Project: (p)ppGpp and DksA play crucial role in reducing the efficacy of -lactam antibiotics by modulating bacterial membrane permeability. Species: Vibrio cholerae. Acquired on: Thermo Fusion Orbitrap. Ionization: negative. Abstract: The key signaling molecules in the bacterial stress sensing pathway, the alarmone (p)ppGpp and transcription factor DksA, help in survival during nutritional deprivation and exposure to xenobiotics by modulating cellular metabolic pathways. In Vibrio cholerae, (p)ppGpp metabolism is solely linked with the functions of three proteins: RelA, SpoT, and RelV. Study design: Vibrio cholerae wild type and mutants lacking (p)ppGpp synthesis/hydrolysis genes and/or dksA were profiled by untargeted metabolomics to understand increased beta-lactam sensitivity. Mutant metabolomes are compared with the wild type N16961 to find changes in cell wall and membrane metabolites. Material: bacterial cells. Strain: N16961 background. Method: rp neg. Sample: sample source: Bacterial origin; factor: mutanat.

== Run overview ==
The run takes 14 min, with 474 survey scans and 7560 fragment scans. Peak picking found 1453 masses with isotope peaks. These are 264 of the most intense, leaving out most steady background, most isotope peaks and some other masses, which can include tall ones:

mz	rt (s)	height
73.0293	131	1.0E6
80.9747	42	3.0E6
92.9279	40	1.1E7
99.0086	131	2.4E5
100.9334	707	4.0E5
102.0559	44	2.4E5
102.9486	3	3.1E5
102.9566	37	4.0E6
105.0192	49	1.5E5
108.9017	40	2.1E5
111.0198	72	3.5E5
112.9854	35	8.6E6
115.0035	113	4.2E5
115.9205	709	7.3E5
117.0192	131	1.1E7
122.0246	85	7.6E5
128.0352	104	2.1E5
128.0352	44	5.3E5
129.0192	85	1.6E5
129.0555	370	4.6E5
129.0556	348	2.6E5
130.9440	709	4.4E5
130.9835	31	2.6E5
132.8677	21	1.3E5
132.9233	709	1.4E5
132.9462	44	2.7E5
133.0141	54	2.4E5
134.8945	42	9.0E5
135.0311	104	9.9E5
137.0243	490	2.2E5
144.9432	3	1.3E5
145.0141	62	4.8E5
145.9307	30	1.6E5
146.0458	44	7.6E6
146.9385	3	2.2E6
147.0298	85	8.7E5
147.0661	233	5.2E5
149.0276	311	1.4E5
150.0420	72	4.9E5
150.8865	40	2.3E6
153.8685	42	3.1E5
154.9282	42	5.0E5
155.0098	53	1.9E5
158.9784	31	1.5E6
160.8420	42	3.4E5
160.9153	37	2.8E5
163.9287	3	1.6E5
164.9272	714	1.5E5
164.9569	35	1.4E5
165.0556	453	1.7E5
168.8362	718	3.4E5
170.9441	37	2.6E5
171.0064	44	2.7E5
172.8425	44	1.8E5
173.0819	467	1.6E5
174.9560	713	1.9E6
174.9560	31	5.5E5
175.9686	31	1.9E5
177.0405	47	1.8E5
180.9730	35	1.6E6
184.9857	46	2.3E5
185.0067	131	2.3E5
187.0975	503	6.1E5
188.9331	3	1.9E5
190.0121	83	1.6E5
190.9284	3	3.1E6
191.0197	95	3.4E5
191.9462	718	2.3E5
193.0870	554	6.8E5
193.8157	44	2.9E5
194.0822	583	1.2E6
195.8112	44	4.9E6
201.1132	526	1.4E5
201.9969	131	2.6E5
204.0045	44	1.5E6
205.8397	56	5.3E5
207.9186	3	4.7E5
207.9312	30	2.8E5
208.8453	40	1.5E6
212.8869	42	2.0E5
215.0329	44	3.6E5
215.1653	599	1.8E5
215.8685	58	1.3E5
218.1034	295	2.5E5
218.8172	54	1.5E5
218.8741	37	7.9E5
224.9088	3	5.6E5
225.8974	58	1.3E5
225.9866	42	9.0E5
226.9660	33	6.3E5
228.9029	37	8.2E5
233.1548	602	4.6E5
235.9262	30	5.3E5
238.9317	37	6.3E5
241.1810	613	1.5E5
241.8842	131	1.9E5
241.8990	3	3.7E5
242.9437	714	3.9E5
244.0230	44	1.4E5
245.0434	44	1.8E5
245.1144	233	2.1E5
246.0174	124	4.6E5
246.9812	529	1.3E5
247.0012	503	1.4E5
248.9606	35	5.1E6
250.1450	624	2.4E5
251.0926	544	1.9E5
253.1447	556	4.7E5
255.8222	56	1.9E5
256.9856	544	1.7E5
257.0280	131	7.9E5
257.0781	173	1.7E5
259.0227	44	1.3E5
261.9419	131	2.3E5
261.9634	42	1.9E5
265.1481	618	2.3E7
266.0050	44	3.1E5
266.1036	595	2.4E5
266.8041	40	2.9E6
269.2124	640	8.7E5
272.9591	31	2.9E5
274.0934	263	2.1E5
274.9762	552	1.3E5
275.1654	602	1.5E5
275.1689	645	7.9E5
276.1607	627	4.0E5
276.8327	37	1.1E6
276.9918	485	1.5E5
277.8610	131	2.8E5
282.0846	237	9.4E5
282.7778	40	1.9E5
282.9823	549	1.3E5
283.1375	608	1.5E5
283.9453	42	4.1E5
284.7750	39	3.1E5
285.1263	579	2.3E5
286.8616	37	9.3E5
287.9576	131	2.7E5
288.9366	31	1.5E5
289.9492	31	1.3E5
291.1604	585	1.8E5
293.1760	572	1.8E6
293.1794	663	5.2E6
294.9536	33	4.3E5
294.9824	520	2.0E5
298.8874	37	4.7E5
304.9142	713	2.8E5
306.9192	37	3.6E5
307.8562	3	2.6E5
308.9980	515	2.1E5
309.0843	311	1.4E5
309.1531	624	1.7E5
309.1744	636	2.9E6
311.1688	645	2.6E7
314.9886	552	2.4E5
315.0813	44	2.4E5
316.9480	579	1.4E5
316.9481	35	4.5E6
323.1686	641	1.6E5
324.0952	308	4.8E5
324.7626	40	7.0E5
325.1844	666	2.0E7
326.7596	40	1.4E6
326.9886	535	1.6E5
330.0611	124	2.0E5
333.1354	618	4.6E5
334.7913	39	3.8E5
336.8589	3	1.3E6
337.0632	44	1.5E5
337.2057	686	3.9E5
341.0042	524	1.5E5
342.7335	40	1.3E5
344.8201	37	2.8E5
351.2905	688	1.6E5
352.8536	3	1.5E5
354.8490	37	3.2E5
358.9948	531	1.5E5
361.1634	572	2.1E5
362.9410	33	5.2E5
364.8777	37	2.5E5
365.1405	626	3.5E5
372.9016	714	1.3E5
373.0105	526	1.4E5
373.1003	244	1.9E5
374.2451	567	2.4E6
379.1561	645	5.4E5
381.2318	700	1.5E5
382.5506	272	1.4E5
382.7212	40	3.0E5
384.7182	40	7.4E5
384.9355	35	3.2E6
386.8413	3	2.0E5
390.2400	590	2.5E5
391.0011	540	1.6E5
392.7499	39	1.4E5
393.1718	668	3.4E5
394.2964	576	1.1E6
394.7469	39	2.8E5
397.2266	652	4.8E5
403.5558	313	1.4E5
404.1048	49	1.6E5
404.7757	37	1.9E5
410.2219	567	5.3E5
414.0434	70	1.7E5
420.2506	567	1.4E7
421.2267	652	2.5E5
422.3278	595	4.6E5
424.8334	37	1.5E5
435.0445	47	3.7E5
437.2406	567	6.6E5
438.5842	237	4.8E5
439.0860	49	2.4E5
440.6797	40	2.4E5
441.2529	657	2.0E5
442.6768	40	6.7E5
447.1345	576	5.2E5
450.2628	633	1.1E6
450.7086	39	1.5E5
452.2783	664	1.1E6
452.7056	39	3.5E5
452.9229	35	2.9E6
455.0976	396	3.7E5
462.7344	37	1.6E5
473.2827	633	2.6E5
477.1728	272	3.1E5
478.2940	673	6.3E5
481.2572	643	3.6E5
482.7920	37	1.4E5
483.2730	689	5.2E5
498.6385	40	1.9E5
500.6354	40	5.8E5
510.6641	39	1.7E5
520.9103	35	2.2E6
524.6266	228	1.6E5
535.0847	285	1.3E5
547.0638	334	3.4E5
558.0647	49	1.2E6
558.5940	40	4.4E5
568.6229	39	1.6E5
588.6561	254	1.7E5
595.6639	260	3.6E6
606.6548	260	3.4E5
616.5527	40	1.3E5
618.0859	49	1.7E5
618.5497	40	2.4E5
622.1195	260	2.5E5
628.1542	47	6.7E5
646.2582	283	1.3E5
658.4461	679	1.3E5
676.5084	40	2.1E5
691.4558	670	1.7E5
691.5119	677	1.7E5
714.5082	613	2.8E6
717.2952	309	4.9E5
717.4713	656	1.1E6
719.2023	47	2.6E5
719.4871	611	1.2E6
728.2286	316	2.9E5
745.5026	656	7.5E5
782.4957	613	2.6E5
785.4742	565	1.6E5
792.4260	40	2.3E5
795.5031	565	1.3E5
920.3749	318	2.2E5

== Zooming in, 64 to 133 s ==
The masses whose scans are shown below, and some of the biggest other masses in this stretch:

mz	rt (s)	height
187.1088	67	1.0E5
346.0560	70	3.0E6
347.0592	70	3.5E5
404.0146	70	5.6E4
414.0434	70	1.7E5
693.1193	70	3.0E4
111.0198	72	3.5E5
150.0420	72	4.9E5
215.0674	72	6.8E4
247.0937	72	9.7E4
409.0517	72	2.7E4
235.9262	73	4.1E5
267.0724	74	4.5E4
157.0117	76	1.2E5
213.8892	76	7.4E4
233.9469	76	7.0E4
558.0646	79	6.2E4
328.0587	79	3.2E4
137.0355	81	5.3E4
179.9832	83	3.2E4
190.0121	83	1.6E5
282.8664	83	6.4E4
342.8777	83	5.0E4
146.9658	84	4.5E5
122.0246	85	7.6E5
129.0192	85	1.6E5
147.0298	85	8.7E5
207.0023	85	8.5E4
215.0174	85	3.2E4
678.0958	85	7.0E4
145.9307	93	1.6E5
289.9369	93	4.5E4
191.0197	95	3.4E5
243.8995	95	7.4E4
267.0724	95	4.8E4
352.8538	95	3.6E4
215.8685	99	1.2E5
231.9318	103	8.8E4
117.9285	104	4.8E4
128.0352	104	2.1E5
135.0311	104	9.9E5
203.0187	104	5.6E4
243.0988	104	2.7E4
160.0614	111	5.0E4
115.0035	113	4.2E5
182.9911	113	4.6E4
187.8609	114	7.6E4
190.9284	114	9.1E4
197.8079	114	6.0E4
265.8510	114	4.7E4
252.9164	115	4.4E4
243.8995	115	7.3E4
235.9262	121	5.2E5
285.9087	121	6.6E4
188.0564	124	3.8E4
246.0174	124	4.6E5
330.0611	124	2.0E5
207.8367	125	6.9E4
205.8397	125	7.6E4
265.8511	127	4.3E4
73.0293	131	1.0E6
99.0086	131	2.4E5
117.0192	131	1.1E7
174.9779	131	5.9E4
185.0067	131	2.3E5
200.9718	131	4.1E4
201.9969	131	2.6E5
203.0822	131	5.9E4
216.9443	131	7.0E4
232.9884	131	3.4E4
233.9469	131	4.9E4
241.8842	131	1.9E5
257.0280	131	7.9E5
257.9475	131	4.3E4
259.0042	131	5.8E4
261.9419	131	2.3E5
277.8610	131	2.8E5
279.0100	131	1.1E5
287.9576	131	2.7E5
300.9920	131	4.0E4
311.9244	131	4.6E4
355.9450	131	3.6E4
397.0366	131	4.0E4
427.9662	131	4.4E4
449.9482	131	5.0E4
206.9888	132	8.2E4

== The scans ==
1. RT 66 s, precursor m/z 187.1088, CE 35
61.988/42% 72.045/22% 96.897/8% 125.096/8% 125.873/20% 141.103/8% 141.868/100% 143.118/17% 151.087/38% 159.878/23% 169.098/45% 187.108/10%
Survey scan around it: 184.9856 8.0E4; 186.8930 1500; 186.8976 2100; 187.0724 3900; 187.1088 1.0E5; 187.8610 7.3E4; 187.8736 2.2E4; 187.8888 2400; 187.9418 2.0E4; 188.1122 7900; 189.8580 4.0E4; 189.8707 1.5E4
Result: The ion is C8H15N2O3-. (p = 0.99).
Annotated peaks: 187.108 precursor; 169.098 C8H13N2O2- (H2O lost); 151.087 C8H11N2O- (2 H2O lost); 143.118 C7H15N2O- (CO2 lost); 141.103 C7H13N2O- (CH2O2 lost); 72.045 C3H6NO-

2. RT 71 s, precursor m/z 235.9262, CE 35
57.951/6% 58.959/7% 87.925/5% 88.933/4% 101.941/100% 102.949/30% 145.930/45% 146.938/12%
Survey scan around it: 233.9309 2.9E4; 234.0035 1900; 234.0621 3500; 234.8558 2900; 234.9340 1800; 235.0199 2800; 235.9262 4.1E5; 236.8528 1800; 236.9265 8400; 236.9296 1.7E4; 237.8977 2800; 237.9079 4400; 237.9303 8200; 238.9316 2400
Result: Likely inorganic or metal-containing ion. (p = 0.80)

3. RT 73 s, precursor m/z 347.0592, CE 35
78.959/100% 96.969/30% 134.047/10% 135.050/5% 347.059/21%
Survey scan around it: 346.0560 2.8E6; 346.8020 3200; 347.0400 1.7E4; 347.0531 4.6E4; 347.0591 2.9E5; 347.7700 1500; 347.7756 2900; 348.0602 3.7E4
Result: [M-H]- of C10H14N5O7P, probably adenosine 5'-monophosphate, Nc1ncnc2c1ncn2C1OC(COP(=O)(O)O)C(O)C1O. The selected precursor is its M+1 isotope peak. (p = 0.80)

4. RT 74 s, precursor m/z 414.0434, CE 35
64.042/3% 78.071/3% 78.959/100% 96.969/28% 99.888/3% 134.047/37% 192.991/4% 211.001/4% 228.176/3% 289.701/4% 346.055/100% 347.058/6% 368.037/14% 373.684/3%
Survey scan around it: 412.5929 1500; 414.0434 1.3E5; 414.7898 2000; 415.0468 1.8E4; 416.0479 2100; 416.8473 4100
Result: The ion is C11H14N5NaO9P-. This ion alone may not settle the call. (p = 0.98).
Annotated peaks: 368.037 C10H12N5NaO7P- (CH2O2 lost); 346.055 C10H13N5O7P- (CHNaO2 lost); 96.969 H2O4P-; 78.959 O3P-

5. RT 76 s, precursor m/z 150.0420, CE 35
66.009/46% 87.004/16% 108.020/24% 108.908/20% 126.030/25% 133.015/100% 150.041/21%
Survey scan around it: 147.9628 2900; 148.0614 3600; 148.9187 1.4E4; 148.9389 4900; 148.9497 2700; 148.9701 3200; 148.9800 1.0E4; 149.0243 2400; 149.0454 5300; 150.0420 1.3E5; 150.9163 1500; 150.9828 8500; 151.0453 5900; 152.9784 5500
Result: The ion is C5H4N5O-. (p = 0.99).
Annotated peaks: 150.041 precursor; 108.020 C4H2N3O- (CH2N2 lost)

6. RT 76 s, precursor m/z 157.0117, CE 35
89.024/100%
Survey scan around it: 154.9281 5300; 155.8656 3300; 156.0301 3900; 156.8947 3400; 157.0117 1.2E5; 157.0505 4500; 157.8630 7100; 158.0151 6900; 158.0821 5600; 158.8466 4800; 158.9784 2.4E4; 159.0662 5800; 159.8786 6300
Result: Best ion formula, uncertain: C4H6NaO5-. This ion alone may not settle the call. (p = 0.68).
Annotated peaks: 89.024 C3H5O3- (CHNaO2 lost)

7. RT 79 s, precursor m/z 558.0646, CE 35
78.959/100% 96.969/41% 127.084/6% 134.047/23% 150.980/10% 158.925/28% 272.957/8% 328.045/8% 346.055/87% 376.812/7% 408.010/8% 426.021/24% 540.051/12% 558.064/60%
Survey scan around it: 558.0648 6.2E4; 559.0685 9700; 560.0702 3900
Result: Putatively Adenosine 5'-diphosphoribose (C15H23N5O14P2, [M-H]-): Nc1ncnc2c1ncn2C1OC(COP(=O)(O)OP(=O)(O)OCC2OC(O)C(O)C2O)C(O)C1O Alternative with the same formula: Nc1ncnc2c1ncn2C1OC(COP(=O)(O)OP(=O)(O)OCC(O)C(O)C(O)C=O)C(O)C1O.
Annotated peaks: 558.064 precursor; 426.021 C10H14N5O10P2-; 346.055 C10H13N5O7P-; 328.045 C10H11N5O6P-; 272.957 C5H7O9P2-; 150.980 C3H4O5P-; 134.047 C5H4N5-; 96.969 H2O4P-; 78.959 O3P-

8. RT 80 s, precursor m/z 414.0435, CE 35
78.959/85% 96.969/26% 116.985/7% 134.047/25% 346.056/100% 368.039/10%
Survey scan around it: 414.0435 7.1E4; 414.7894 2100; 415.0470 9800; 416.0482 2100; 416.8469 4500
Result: The ion is C11H14N5NaO9P-. This ion alone may not settle the call. (p = 0.91).
Annotated peaks: 346.056 C10H13N5O7P- (CHNaO2 lost); 96.969 H2O4P-; 78.959 O3P-

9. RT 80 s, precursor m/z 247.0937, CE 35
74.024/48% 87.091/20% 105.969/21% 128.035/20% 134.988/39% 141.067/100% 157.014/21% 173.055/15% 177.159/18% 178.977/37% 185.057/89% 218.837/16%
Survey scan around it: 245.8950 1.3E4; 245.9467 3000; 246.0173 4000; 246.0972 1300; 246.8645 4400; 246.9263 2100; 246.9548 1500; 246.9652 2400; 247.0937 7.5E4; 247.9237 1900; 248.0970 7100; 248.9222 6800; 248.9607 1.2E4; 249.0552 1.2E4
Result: The ion is C9H15N2O6-. (p = 1.00).
Annotated peaks: 185.057 C7H9N2O4- (C2H6O2 lost); 157.014 C6H5O5- (C3H10N2O lost); 141.067 C6H9N2O2-; 128.035 C5H6NO3-; 74.024 C2H4NO2-

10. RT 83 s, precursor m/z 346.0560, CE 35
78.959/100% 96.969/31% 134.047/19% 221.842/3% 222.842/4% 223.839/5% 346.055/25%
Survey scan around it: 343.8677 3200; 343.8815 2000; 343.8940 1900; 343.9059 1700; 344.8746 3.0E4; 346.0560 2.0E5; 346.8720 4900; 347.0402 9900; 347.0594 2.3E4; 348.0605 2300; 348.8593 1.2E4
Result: Level 2: adenosine 5'-monophosphate | C10H14N5O7P | [M-H]- | Nc1ncnc2c1ncn2C1OC(COP(=O)(O)O)C(O)C1O Ambiguous: 3'-AMP (Nc1ncnc2c1ncn2C1OC(CO)C(OP(=O)(O)O)C1O) fits too.
Annotated peaks: 346.055 precursor; 134.047 C5H4N5-; 96.969 H2O4P-; 78.959 O3P-

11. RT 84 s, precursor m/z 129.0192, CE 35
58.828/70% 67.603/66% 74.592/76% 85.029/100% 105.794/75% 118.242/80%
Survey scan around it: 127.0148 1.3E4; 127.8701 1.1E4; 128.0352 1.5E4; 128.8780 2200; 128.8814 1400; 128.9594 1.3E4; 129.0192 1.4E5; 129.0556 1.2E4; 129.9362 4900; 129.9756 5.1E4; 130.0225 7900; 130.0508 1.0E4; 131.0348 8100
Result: The ion is C5H5O4-. This ion alone may not settle the call. Much of the strong signal is not assigned to this ion.

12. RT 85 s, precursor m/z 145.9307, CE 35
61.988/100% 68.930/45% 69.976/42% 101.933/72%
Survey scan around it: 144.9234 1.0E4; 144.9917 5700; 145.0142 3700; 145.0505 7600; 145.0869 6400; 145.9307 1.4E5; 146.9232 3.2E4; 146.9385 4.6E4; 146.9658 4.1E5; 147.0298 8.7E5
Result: Likely inorganic or metal-containing ion. (p = 0.65)

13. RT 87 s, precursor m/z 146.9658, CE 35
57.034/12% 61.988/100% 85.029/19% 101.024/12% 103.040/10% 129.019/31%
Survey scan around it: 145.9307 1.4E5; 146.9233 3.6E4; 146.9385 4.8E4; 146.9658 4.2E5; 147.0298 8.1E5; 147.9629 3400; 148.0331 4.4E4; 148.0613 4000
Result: Unassigned. The spectrum may be mixed.

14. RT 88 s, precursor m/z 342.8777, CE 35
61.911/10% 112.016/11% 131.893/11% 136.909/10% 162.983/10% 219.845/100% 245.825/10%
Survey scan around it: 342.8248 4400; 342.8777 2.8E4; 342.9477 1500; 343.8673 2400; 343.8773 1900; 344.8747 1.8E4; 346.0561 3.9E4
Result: Likely inorganic or metal-containing ion. (p = 0.65)

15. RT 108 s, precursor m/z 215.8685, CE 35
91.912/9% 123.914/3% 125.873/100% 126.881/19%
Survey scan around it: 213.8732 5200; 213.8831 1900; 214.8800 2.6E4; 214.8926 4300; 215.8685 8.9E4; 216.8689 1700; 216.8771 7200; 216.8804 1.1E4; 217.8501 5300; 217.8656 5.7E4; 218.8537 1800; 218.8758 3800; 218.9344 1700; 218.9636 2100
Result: Likely inorganic or metal-containing ion. (p = 0.80)

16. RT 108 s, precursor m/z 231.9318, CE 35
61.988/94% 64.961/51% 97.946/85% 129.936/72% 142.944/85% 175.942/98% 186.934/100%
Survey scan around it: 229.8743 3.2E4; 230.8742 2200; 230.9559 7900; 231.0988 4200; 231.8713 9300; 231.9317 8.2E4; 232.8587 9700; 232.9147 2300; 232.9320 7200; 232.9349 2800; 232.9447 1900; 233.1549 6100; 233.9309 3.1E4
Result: Likely inorganic or metal-containing ion. (p = 0.80)

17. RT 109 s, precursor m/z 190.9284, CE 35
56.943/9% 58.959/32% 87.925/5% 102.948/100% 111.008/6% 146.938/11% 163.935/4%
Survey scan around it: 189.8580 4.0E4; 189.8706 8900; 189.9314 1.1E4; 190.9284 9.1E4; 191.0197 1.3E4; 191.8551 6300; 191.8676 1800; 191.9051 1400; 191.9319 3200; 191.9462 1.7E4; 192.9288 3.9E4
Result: Likely inorganic or metal-containing ion. (p = 0.80)

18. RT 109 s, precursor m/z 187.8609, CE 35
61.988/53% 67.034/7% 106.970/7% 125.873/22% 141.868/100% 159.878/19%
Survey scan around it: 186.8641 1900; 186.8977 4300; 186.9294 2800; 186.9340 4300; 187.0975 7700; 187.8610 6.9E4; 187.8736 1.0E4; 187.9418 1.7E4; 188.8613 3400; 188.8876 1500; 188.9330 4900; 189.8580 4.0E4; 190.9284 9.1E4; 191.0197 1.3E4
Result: Likely inorganic or metal-containing ion. This scan alone may not settle the call. (p = 0.78)

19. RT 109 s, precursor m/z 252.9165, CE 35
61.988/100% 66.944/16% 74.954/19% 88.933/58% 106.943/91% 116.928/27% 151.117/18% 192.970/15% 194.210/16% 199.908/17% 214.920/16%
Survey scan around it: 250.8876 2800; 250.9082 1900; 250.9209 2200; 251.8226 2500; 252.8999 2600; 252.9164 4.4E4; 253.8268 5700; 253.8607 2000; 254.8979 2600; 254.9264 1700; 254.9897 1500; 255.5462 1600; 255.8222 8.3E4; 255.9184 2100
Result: Likely inorganic or metal-containing ion. (p = 0.80)

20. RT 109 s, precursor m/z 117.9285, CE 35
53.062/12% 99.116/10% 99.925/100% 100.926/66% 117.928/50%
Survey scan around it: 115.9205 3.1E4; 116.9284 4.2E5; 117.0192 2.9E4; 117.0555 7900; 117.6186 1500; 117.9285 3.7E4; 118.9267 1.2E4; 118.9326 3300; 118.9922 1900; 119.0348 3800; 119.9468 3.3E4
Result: Likely inorganic or metal-containing ion. This scan alone may not settle the call. (p = 0.78)

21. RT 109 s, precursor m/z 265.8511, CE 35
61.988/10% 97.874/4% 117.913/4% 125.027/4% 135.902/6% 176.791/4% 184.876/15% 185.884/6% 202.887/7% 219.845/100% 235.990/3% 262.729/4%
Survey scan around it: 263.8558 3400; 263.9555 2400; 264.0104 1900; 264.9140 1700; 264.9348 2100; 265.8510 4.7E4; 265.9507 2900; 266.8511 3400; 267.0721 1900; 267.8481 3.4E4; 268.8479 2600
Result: Likely inorganic or metal-containing ion. (p = 0.80)

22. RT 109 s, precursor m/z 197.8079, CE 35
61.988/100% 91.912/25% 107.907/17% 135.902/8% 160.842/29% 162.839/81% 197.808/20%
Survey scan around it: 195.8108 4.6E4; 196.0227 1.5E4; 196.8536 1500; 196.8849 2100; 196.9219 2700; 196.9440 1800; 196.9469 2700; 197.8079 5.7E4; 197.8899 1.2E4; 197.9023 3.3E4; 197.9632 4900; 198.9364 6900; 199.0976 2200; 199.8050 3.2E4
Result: Likely inorganic or metal-containing ion. This scan alone may not settle the call. (p = 0.70)

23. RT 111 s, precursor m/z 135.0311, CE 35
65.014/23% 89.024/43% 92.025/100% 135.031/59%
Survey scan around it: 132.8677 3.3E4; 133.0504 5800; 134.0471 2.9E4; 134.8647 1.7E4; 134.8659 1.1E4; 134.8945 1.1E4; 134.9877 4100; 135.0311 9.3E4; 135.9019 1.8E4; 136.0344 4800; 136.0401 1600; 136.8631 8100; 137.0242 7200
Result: The ion is C5H3N4O-. (p = 0.99).
Annotated peaks: 135.031 precursor; 92.025 C4H2N3- (HNCO lost); 65.014 C3HN2- (C2H2N2O lost)

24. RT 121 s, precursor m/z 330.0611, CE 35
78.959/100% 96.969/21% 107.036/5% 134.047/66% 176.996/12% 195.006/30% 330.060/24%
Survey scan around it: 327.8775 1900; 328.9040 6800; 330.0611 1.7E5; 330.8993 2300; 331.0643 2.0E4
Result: Putatively Deoxyadenosine monophosphate (C10H14N5O6P, [M-H]-): Nc1ncnc2c1ncn2C1CC(O)C(COP(=O)(O)O)O1.
Annotated peaks: 330.060 precursor; 195.006 C5H8O6P- from *C1CC(O)C(COP(=O)(O)O)O1; 176.996 C5H6O5P-; 134.047 C5H4N5- deprotonated adenine; 107.036 C4H3N4-; 96.969 H2O4P- dihydrogen phosphate; 78.959 O3P- metaphosphate

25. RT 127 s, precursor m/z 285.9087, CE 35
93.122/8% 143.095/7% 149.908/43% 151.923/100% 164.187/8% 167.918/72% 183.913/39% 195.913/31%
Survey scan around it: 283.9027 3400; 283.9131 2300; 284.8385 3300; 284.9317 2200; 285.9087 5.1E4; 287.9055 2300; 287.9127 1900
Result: Likely inorganic or metal-containing ion. (p = 0.80)

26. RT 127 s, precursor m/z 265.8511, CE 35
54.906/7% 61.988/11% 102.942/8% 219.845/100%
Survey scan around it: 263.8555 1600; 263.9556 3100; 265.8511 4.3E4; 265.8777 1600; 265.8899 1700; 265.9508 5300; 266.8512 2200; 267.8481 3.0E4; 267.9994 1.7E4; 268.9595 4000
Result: Likely inorganic or metal-containing ion. (p = 0.65)

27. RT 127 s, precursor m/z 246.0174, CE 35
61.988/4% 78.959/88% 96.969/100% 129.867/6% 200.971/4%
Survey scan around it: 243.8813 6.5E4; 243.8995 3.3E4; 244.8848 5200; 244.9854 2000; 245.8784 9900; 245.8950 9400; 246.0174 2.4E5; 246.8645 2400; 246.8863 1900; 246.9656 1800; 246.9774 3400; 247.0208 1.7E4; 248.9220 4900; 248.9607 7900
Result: [M-H]- of C8H10NO6P, probably Pyridoxal 5'-phosphate, Cc1ncc(COP(=O)(O)O)c(C=O)c1O. (p = 0.78).
Candidates for C8H10NO6P [M-H]-, with the chance of each: 78% Pyridoxal 5'-phosphate, Cc1ncc(COP(=O)(O)O)c(C=O)c1O; 7% 2-(4-nitrophenyl)ethyl dihydrogen phosphate, O=[N+]([O-])c1ccc(CCOP(=O)(O)O)cc1; 15% none of these
Annotated peaks: 96.969 H2O4P- dihydrogen phosphate; 78.959 O3P- metaphosphate

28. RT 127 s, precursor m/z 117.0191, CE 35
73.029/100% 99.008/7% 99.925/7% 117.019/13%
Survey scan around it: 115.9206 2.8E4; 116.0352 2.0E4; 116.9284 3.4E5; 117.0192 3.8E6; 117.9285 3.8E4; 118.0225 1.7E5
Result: [M-H]- of C4H6O4, probably Succinic acid, O=C(O)CCC(=O)O. (p = 0.74).
Candidates for C4H6O4 [M-H]-, with the chance of each: 74% Succinic acid, O=C(O)CCC(=O)O; 26% none of these
Annotated peaks: 117.019 precursor; 99.008 C4H3O3- (H2O lost); 73.029 C3H5O2- (CO2 lost)

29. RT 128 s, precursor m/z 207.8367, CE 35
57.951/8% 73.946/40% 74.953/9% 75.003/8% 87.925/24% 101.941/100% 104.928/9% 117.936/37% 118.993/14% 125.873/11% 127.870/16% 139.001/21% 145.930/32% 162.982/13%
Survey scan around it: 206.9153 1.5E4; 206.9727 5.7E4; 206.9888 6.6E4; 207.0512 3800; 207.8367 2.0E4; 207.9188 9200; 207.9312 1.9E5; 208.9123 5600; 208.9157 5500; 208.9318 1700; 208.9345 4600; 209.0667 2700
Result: Likely inorganic or metal-containing ion. (p = 0.80) The spectrum may be mixed.

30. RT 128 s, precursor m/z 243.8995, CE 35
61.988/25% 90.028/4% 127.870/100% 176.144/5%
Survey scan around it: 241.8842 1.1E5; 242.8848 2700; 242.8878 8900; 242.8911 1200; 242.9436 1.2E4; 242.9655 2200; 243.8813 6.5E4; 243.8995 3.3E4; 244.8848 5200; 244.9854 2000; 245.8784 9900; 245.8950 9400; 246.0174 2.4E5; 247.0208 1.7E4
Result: Likely inorganic or metal-containing ion. This scan alone may not settle the call. (p = 0.78) The spectrum may be mixed.

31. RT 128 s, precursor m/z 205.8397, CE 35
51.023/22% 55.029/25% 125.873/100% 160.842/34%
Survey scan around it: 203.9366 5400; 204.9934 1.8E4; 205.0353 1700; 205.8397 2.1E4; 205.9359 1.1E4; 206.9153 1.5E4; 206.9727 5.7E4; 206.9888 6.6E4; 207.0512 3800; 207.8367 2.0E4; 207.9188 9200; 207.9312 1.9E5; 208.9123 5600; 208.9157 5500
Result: Likely inorganic or metal-containing ion. (p = 0.80)

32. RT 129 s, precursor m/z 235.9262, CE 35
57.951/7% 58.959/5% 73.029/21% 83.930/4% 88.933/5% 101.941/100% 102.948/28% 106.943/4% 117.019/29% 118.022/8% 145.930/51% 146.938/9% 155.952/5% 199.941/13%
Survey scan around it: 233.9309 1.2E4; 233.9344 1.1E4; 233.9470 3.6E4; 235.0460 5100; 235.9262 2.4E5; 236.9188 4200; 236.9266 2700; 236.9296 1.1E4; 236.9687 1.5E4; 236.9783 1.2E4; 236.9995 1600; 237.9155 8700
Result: Likely inorganic or metal-containing ion. (p = 0.80)

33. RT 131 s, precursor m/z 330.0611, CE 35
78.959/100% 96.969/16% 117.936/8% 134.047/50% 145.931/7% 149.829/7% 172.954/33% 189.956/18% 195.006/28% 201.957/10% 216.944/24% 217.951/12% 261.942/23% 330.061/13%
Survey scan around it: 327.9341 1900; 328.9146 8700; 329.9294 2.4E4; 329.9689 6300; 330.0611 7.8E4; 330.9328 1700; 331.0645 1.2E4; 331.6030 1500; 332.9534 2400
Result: [M-H]- of C10H14N5O6P; best candidate, uncertain: Deoxyadenosine monophosphate, Nc1ncnc2c1ncn2C1CC(O)C(COP(=O)(O)O)O1. This scan alone may not settle the call. (p = 0.57).
Candidates for C10H14N5O6P [M-H]-, with the chance of each: 57% Deoxyadenosine monophosphate, Nc1ncnc2c1ncn2C1CC(O)C(COP(=O)(O)O)O1; 8% Nc1ncc2ncn(C3CC(O)C(COP(=O)(O)O)O3)c2n1; 5% Nc1ncnc2c1ncn2C1OC(COP(=O)(O)O)CC1O; 3% Nc1ncnc2c1ncn2C1CC(OP(=O)(O)O)C(CO)O1; 27% none of these
Annotated peaks: 330.061 precursor; 195.006 C5H8O6P-; 134.047 C5H4N5-; 96.969 H2O4P-; 78.959 O3P-

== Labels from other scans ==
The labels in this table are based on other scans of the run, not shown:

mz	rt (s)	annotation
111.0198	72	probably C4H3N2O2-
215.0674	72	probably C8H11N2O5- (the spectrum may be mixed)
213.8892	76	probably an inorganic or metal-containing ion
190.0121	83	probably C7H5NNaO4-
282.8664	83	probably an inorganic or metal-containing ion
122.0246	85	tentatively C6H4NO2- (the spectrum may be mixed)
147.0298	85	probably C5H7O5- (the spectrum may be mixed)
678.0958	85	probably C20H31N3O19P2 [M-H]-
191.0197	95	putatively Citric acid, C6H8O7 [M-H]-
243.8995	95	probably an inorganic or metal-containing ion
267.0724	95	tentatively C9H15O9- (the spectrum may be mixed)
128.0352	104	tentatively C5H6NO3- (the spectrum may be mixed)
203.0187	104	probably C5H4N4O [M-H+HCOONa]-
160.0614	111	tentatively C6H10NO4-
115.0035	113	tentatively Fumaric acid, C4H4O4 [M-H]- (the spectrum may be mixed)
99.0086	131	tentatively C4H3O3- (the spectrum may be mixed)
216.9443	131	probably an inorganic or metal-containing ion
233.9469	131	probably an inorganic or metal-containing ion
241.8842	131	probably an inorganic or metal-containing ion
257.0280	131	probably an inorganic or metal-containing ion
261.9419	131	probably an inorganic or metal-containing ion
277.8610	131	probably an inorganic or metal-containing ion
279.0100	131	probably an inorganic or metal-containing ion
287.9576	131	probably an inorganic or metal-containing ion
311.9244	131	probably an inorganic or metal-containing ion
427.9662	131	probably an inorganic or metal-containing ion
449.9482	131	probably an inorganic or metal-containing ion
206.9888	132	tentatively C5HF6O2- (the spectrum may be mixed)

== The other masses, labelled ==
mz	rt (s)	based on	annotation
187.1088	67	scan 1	C8H15N2O3-
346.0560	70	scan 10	putatively adenosine 5'-monophosphate or an isomer, C10H14N5O7P [M-H]-
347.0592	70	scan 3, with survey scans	probably an isotope peak of 346.0560
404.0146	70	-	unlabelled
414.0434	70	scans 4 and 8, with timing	probably [M-H+HCOONa]- of the molecule that gives 346.0560 (putatively adenosine 5'-monophosphate or an isomer)
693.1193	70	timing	probably [2M-H]- of the molecule that gives 346.0560 (putatively adenosine 5'-monophosphate or an isomer)
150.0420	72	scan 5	C5H4N5O-
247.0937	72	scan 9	C9H15N2O6-
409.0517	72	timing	probably [M+NO3]- of the molecule that gives 346.0560 (putatively adenosine 5'-monophosphate or an isomer)
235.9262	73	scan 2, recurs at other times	probably an inorganic or metal-containing ion (perhaps background, or a peak's tail)
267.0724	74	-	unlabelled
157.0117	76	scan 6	tentatively C4H6NaO5-
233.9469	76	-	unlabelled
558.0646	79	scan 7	putatively Adenosine 5'-diphosphoribose or an isomer, C15H23N5O14P2 [M-H]-
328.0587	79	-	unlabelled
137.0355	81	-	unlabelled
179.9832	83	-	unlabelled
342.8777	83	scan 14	probably an inorganic or metal-containing ion
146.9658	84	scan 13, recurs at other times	unlabelled (perhaps background, or a peak's tail)
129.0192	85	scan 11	probably C5H5O4- (the spectrum may be mixed)
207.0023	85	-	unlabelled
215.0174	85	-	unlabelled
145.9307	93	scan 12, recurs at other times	probably an inorganic or metal-containing ion (perhaps background, or a peak's tail)
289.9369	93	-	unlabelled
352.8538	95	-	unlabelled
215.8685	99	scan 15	probably an inorganic or metal-containing ion
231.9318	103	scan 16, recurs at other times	probably an inorganic or metal-containing ion (perhaps background, or a peak's tail)
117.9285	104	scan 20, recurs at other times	probably an inorganic or metal-containing ion (perhaps background, or a peak's tail)
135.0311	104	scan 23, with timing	probably [M-H]- of the molecule that gives 203.0187 (C5H4N4O)
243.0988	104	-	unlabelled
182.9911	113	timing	probably [M-H+HCOONa]- of the molecule that gives 115.0035 (tentatively Fumaric acid)
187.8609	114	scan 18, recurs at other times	probably an inorganic or metal-containing ion (perhaps background, or a peak's tail)
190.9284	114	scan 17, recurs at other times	probably an inorganic or metal-containing ion (perhaps background, or a peak's tail)
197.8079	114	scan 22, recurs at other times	probably an inorganic or metal-containing ion (perhaps background, or a peak's tail)
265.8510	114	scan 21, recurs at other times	probably an inorganic or metal-containing ion (perhaps background, or a peak's tail)
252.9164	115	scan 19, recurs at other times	probably an inorganic or metal-containing ion (perhaps background, or a peak's tail)
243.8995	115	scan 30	probably an inorganic or metal-containing ion
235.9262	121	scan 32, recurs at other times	probably an inorganic or metal-containing ion (perhaps background, or a peak's tail)
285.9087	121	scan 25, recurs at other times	probably an inorganic or metal-containing ion (perhaps background, or a peak's tail)
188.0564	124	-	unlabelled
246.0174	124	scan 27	likely Pyridoxal 5'-phosphate, C8H10NO6P [M-H]-
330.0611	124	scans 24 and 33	putatively Deoxyadenosine monophosphate, C10H14N5O6P [M-H]-
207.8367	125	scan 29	probably an inorganic or metal-containing ion
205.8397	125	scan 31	probably an inorganic or metal-containing ion
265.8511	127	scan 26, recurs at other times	probably an inorganic or metal-containing ion (perhaps background, or a peak's tail)
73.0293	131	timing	probably an in-source fragment of the molecule that gives 117.0192 (likely Succinic acid)
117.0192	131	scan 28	likely Succinic acid, C4H6O4 [M-H]-
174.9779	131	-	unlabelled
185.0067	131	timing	probably [M-H+HCOONa]- of the molecule that gives 117.0192 (likely Succinic acid)
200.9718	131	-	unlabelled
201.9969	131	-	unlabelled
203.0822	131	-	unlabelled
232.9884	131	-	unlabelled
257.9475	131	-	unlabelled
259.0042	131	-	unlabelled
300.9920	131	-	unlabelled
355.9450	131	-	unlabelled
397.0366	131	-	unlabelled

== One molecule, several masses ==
- At 70 s, 4 masses probably come from one molecule, putatively adenosine 5'-monophosphate or an isomer (C10H14N5O7P): 346.0560 [M-H]-, 409.0517 [M+NO3]-, 414.0434 [M-H+HCOONa]- and 693.1193 [2M-H]-.
- At 104 s, 2 masses probably come from one molecule, C5H4N4O: 203.0187 [M-H+HCOONa]- and 135.0311 [M-H]-.
- At 113 s, 2 masses probably come from one molecule, tentatively Fumaric acid (C4H4O4): 115.0035 [M-H]- and 182.9911 [M-H+HCOONa]-.
- At 131 s, 3 masses probably come from one molecule, likely Succinic acid (C4H6O4): 117.0192 [M-H]-, 185.0067 [M-H+HCOONa]- and 73.0293 fragment.